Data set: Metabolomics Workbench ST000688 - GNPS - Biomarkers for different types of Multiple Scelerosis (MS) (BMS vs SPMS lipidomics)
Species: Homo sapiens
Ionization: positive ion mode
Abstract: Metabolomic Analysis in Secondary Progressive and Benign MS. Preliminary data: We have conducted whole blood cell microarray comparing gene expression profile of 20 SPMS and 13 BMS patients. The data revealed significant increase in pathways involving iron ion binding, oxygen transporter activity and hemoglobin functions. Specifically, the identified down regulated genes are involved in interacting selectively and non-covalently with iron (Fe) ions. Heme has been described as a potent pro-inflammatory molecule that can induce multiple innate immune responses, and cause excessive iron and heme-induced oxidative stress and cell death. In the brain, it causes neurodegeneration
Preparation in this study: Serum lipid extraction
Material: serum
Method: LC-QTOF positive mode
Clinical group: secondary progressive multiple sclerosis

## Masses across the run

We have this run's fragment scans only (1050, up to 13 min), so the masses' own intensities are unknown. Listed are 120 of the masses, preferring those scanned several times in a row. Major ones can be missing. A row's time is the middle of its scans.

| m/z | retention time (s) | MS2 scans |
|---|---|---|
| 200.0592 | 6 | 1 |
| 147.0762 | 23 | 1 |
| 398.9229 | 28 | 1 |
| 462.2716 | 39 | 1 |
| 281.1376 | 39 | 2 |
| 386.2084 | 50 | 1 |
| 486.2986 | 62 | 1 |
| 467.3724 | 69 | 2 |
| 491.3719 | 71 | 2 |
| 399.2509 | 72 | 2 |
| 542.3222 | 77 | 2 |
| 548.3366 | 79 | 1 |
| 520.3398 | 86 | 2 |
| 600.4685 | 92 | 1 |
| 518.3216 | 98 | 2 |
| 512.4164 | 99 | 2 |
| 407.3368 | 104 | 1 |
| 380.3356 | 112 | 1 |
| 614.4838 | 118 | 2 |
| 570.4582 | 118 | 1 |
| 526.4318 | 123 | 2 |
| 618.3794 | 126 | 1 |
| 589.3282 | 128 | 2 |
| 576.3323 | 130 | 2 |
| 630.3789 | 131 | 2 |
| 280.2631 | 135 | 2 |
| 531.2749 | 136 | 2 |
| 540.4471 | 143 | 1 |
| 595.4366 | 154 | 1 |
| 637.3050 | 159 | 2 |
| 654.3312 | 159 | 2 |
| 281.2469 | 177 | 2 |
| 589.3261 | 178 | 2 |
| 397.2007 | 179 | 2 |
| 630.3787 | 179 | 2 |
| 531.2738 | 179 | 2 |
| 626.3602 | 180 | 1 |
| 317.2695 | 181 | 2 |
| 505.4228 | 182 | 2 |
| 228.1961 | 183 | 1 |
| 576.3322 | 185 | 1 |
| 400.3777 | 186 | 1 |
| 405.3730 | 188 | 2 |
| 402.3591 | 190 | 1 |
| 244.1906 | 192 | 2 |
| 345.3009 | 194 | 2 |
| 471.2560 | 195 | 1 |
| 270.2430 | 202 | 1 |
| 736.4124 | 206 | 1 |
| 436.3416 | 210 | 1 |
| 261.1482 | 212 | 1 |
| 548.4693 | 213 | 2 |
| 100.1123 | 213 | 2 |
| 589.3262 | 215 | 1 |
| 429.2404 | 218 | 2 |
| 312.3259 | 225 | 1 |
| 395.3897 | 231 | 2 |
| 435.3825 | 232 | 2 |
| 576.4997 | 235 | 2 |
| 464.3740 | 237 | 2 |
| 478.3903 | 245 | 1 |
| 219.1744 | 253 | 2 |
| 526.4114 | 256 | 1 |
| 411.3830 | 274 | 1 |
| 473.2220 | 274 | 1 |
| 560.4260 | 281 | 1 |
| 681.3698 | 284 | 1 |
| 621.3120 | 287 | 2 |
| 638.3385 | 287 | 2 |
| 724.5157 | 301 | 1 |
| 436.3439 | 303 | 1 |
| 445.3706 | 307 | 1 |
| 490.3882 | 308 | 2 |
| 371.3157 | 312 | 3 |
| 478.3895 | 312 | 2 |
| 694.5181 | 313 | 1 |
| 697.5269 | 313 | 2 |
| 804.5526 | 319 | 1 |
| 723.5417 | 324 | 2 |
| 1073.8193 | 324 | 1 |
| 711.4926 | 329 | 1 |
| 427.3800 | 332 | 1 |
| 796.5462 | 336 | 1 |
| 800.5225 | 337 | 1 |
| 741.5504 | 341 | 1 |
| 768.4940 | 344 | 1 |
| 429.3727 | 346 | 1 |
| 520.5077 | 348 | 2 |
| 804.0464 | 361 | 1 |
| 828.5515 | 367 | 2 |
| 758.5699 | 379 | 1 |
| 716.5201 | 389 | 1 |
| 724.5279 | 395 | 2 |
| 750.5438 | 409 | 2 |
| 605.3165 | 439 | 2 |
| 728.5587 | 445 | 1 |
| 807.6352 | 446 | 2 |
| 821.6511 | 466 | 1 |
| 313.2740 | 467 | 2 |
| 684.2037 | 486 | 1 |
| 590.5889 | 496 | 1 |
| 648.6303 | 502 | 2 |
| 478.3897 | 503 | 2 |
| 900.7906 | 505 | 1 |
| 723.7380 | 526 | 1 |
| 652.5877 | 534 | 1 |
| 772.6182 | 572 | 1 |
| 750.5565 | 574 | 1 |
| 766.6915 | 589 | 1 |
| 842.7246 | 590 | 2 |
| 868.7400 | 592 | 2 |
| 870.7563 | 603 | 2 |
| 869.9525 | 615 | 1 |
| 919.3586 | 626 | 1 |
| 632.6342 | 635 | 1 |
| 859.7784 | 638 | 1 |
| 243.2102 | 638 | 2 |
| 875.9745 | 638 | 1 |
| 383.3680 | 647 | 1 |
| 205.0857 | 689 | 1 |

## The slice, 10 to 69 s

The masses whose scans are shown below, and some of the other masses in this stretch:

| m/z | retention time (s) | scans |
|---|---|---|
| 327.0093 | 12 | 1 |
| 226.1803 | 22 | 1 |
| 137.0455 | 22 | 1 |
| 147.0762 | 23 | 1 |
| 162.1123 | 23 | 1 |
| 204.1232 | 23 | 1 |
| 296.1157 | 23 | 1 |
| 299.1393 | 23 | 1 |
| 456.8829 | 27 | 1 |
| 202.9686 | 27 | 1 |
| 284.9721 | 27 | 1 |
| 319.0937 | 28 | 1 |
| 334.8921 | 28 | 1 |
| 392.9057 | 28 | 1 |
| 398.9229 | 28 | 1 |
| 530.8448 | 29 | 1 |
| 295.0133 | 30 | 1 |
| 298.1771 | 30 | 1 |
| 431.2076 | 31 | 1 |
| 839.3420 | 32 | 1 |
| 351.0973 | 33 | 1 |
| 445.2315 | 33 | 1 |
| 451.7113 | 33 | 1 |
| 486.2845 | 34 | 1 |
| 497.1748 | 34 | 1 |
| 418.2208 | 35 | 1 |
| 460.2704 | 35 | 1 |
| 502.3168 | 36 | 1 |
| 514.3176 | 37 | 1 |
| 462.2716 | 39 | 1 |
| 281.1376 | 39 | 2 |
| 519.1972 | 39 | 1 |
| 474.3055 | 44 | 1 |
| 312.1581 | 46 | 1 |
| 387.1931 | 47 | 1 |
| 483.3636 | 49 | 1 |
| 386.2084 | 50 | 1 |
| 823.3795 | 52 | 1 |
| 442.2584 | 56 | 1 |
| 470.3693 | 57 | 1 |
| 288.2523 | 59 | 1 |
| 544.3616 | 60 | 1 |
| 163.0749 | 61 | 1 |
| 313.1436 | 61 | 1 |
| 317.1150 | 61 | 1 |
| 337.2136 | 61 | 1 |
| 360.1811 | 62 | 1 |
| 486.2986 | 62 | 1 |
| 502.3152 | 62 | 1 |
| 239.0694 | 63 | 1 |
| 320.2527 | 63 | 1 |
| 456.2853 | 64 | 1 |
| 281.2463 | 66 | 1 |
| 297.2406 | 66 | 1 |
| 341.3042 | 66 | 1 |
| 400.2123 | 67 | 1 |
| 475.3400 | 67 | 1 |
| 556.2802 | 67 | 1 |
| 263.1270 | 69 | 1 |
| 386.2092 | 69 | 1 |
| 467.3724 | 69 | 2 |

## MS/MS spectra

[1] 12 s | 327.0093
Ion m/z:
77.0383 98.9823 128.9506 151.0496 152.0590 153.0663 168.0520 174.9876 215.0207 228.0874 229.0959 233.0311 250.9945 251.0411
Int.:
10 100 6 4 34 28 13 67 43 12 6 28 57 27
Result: Tentative composition C9H19Cl3O4P+. The call may need more than this one scan.

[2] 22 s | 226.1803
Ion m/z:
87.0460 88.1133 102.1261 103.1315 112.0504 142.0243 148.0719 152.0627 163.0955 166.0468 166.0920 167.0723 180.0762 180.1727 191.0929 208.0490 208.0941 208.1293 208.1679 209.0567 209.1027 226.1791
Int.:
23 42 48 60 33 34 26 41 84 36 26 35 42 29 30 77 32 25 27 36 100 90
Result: Tentative composition C13H24NO2+. Much of the strong signal is not assigned to this ion.

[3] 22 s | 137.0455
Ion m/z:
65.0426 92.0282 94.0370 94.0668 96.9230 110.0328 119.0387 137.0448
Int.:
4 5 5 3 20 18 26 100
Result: The ion is C5H5N4O+. A better scan would help confirm this.

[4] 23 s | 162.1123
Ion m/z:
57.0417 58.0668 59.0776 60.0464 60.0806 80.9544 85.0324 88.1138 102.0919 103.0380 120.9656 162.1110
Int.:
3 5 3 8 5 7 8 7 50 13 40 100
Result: The ion is C7H16NO3+.

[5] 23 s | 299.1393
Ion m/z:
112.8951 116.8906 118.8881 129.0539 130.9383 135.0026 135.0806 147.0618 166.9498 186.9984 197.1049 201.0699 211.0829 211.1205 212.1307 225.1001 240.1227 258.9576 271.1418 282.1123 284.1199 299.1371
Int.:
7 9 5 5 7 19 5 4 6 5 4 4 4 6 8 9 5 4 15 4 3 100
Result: Precursor loses NH3 to 282.1123, CO to 271.1418.

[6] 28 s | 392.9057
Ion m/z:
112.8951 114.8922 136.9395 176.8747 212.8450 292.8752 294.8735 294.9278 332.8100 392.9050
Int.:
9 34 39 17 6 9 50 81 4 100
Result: Likely inorganic or metal-containing ion. (p = 0.80)

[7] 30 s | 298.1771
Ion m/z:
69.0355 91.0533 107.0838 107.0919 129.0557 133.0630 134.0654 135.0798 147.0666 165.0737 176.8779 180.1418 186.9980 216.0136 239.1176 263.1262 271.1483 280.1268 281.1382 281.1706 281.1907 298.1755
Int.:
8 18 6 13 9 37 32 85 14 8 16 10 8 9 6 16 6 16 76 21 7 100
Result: Ranked ion formulas (unconfirmed): C14H24N3O4+ 0.12.

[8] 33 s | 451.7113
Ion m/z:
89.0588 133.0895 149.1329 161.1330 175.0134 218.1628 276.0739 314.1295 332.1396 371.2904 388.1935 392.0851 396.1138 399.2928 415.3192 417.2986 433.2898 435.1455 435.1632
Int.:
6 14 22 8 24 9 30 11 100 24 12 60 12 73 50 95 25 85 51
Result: Fragments with one fitting formula: 161.1330 C12H17+, 149.1329 C11H17+, 89.0588 C4H9O2+.

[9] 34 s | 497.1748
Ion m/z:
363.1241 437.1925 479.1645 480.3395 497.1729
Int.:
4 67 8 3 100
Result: Ranked ion formulas (unconfirmed): C26H29N2O6S+ 0.36. Precursor loses H2O to 479.1645.

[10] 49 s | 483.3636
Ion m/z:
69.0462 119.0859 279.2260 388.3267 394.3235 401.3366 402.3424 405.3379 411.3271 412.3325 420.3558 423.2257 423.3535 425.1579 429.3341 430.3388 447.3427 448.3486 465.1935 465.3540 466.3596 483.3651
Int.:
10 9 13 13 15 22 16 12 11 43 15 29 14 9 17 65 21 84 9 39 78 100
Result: Precursor loses H2O to 465.3540, 2 H2O to 447.3427. Fragments with one fitting formula: 119.0859 C9H11+.

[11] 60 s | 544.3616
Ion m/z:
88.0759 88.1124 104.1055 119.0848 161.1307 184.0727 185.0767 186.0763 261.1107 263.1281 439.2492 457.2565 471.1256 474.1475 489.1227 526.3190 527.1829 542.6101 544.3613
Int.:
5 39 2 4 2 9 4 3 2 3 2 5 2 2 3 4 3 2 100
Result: Fragments with one fitting formula: 119.0848 C9H11+, 88.1124 C5H14N+, 88.0759 C4H10NO+.

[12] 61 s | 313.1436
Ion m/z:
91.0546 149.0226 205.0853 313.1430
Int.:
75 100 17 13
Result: Tentatively Benzyl butyl phthalate, CCCCOC(=O)c1ccccc1C(=O)OCc1ccccc1 or a related isomer (C19H20O4, [M+H]+). (p = 0.58). Class: Benzene and substituted derivatives.
Peaks: 313.1430 = precursor; 205.0853 = C12H13O3+; 149.0226 = C8H5O3+; 91.0546 = C7H7+

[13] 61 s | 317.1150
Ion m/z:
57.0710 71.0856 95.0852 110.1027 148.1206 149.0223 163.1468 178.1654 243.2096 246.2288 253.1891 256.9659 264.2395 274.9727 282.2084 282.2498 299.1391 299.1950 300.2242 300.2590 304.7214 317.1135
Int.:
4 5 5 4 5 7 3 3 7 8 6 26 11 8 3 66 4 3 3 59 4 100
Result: Fragments with one fitting formula: 95.0852 C7H11+, 71.0856 C5H11+, 57.0710 C4H9+.

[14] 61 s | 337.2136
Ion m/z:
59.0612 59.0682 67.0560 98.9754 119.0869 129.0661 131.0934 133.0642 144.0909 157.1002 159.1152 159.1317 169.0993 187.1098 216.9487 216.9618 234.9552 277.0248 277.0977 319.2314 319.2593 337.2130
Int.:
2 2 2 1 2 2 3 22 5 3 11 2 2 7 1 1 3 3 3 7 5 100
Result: The ion is C18H34KO3+. This ion alone may not settle the call.

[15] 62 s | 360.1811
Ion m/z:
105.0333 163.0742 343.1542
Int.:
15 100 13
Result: Tentatively Di(propylene glycol) dibenzoate, CC(COCC(C)OC(=O)c1ccccc1)OC(=O)c1ccccc1 or a related isomer (C20H22O5, [M+NH4]+). (p = 0.64).
Peaks: 343.1542 = C20H23O5+ loss of NH3; 163.0742 = C10H11O2+; 105.0333 = C7H5O+
Structure candidates for C20H22O5 [M+NH4]+, most likely first: Di(propylene glycol) dibenzoate, CC(COCC(C)OC(=O)c1ccccc1)OC(=O)c1ccccc1, p=29%; 2-(2-benzoyloxypropoxy)propyl benzoate, CC(COC(=O)c1ccccc1)OCC(C)OC(=O)c1ccccc1, p=10%; 2-(1-benzoyloxypropan-2-yloxy)propyl benzoate, CC(COC(=O)c1ccccc1)OC(C)COC(=O)c1ccccc1, p=8%; 3-(3-benzoyloxypropoxy)propyl benzoate, O=C(OCCCOCCCOC(=O)c1ccccc1)c1ccccc1, p=7%; not listed, p=46%

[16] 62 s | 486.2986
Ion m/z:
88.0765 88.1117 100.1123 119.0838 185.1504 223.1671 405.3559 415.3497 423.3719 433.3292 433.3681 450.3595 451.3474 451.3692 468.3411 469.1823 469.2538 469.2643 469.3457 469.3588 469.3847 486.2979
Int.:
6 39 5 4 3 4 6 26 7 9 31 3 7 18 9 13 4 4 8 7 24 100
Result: Fragments with one fitting formula: 100.1123 C6H14N+, 88.1117 C5H14N+, 88.0765 C4H10NO+.

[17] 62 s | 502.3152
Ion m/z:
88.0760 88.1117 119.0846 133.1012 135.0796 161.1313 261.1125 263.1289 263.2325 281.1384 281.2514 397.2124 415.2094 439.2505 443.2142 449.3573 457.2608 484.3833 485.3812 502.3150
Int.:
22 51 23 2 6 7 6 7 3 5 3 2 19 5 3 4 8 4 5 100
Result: Fragments with one fitting formula: 88.1117 C5H14N+, 88.0760 C4H10NO+.

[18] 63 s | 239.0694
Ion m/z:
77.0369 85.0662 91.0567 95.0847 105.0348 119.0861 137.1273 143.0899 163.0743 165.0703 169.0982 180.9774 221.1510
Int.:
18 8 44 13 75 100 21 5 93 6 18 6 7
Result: The ion is C15H11O3+. A better scan would help confirm this.

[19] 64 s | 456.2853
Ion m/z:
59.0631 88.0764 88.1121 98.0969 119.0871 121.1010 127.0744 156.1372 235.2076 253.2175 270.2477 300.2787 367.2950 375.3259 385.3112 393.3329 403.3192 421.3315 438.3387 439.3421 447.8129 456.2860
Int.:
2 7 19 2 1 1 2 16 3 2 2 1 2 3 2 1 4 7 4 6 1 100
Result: Fragments with one fitting formula: 121.1010 C9H13+, 98.0969 C6H12N+, 88.1121 C5H14N+, 88.0764 C4H10NO+.

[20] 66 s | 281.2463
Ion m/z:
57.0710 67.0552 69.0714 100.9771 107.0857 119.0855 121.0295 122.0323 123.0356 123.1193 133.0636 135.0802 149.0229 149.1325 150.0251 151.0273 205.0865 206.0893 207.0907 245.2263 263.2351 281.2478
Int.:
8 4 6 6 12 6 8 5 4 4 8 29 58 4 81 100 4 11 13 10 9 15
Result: Fragments with one fitting formula: 107.0857 C8H11+, 57.0710 C4H9+.

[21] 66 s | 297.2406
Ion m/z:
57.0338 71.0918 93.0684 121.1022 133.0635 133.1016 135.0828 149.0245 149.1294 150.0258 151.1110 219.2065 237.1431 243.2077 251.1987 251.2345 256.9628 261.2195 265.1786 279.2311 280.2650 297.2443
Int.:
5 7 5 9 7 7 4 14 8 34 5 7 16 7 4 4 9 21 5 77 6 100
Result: Tentative composition C18H33O3+. (p = 0.66).
Peaks: 297.2443 = precursor; 279.2311 = C18H31O2+ loss of H2O; 261.2195 = C18H29O+ loss of 2 H2O; 251.2345 = C17H31O+ loss of CH2O2; 251.1987 = C16H27O2+ loss of C2H6O; 151.1110 = C10H15O+; 133.1016 = C10H13+; 133.0635 = C9H9O+; 57.0338 = C3H5O+

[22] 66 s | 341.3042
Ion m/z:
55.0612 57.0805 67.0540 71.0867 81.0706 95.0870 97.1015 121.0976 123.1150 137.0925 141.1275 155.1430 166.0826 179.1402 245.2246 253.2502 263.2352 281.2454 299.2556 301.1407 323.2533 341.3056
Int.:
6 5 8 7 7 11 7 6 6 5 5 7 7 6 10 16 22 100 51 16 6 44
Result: C21H41O3+; most likely C21H40O3 as [M+H]+. No structure assigned. (p = 0.73).
Peaks: 341.3056 = precursor; 299.2556 = C18H35O3+ loss of C3H6; 281.2454 = C18H33O2+ loss of C3H8O; 263.2352 = C18H31O+; 253.2502 = C17H33O+ loss of C4H8O2; 245.2246 = C18H29+; 155.1430 = C10H19O+; 141.1275 = C9H17O+; 97.1015 = C7H13+; 81.0706 = C6H9+; 67.0540 = C5H7+

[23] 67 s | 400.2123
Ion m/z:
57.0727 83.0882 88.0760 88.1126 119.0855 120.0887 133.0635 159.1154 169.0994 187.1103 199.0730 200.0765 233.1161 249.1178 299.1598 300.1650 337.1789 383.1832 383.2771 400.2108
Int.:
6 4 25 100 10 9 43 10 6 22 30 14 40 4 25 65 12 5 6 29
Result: Tentative composition C23H30NO5+. (p = 0.72).
Peaks: 400.2108 = precursor; 383.1832 = C23H27O5+ loss of NH3; 337.1789 = C22H25O3+ loss of CH5NO2; 233.1161 = C14H17O3+; 187.1103 = C13H15O+; 159.1154 = C12H15+; 133.0635 = C9H9O+; 119.0855 = C9H11+

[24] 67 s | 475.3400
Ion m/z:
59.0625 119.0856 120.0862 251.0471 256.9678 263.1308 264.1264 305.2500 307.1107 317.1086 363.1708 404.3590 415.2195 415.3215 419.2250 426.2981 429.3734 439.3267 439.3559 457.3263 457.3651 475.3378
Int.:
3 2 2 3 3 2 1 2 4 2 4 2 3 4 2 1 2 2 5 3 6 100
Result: Tentative composition C27H48NaO5+. This ion alone may not settle the call.

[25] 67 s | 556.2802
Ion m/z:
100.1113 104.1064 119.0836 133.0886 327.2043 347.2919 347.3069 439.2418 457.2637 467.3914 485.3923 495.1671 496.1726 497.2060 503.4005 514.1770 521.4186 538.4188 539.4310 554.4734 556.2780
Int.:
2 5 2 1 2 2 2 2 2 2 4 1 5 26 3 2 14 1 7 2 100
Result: Precursor loses C3H9N to 497.2060. Fragments with one fitting formula: 104.1064 C5H14NO+, 100.1113 C6H14N+.

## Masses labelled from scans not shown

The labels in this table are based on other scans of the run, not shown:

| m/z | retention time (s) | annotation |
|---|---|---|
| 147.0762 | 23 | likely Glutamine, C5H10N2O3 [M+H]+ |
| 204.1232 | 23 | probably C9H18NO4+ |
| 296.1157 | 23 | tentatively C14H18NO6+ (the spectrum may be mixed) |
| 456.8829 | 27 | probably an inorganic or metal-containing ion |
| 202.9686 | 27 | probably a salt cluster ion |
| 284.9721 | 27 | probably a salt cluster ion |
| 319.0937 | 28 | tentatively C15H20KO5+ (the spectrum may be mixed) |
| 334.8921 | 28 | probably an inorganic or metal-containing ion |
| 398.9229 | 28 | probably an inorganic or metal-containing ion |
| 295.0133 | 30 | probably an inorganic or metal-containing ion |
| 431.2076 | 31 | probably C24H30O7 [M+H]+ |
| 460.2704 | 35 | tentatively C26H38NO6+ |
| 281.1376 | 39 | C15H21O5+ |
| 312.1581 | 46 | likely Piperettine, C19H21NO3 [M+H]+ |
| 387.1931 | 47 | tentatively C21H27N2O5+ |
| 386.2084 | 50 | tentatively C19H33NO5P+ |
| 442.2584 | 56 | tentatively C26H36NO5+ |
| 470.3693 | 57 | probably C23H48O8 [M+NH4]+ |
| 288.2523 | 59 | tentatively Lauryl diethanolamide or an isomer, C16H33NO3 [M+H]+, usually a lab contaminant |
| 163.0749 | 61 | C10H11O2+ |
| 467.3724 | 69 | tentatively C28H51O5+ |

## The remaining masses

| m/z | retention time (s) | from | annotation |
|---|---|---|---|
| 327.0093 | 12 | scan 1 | tentatively C9H19Cl3O4P+ |
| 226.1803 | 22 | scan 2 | tentatively C13H24NO2+ (the spectrum may be mixed) |
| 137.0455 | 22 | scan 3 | probably C5H5N4O+ |
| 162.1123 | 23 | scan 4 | probably C7H16NO3+ |
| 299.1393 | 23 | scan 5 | unknown |
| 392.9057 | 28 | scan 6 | probably an inorganic or metal-containing ion |
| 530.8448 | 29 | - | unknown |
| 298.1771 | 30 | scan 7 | unknown |
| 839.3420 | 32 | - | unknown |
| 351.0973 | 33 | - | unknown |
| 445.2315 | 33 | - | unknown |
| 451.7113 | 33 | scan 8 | unknown |
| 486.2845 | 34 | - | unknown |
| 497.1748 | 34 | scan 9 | unknown |
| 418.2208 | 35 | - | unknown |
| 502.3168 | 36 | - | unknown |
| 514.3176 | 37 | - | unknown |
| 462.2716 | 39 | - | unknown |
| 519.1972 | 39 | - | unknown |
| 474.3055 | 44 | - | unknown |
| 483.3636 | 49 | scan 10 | unknown |
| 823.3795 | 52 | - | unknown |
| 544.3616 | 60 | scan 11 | unknown |
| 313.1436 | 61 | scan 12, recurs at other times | tentatively Benzyl butyl phthalate or an isomer, C19H20O4 [M+H]+, usually a lab contaminant (perhaps background, or a peak's tail) |
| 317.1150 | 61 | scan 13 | unknown |
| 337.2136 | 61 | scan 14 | probably C18H34KO3+ |
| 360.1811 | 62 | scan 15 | tentatively Di(propylene glycol) dibenzoate or an isomer, C20H22O5 [M+NH4]+, usually a lab contaminant |
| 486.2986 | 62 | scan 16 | unknown |
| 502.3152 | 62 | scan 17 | unknown |
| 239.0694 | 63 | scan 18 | probably C15H11O3+ |
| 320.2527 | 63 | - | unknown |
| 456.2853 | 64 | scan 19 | unknown |
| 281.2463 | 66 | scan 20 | unknown |
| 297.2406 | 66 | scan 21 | tentatively C18H33O3+ |
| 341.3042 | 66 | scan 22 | probably C21H40O3 [M+H]+ |
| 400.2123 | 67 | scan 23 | tentatively C23H30NO5+ |
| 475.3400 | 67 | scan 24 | tentatively C27H48NaO5+ |
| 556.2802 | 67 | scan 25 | unknown |
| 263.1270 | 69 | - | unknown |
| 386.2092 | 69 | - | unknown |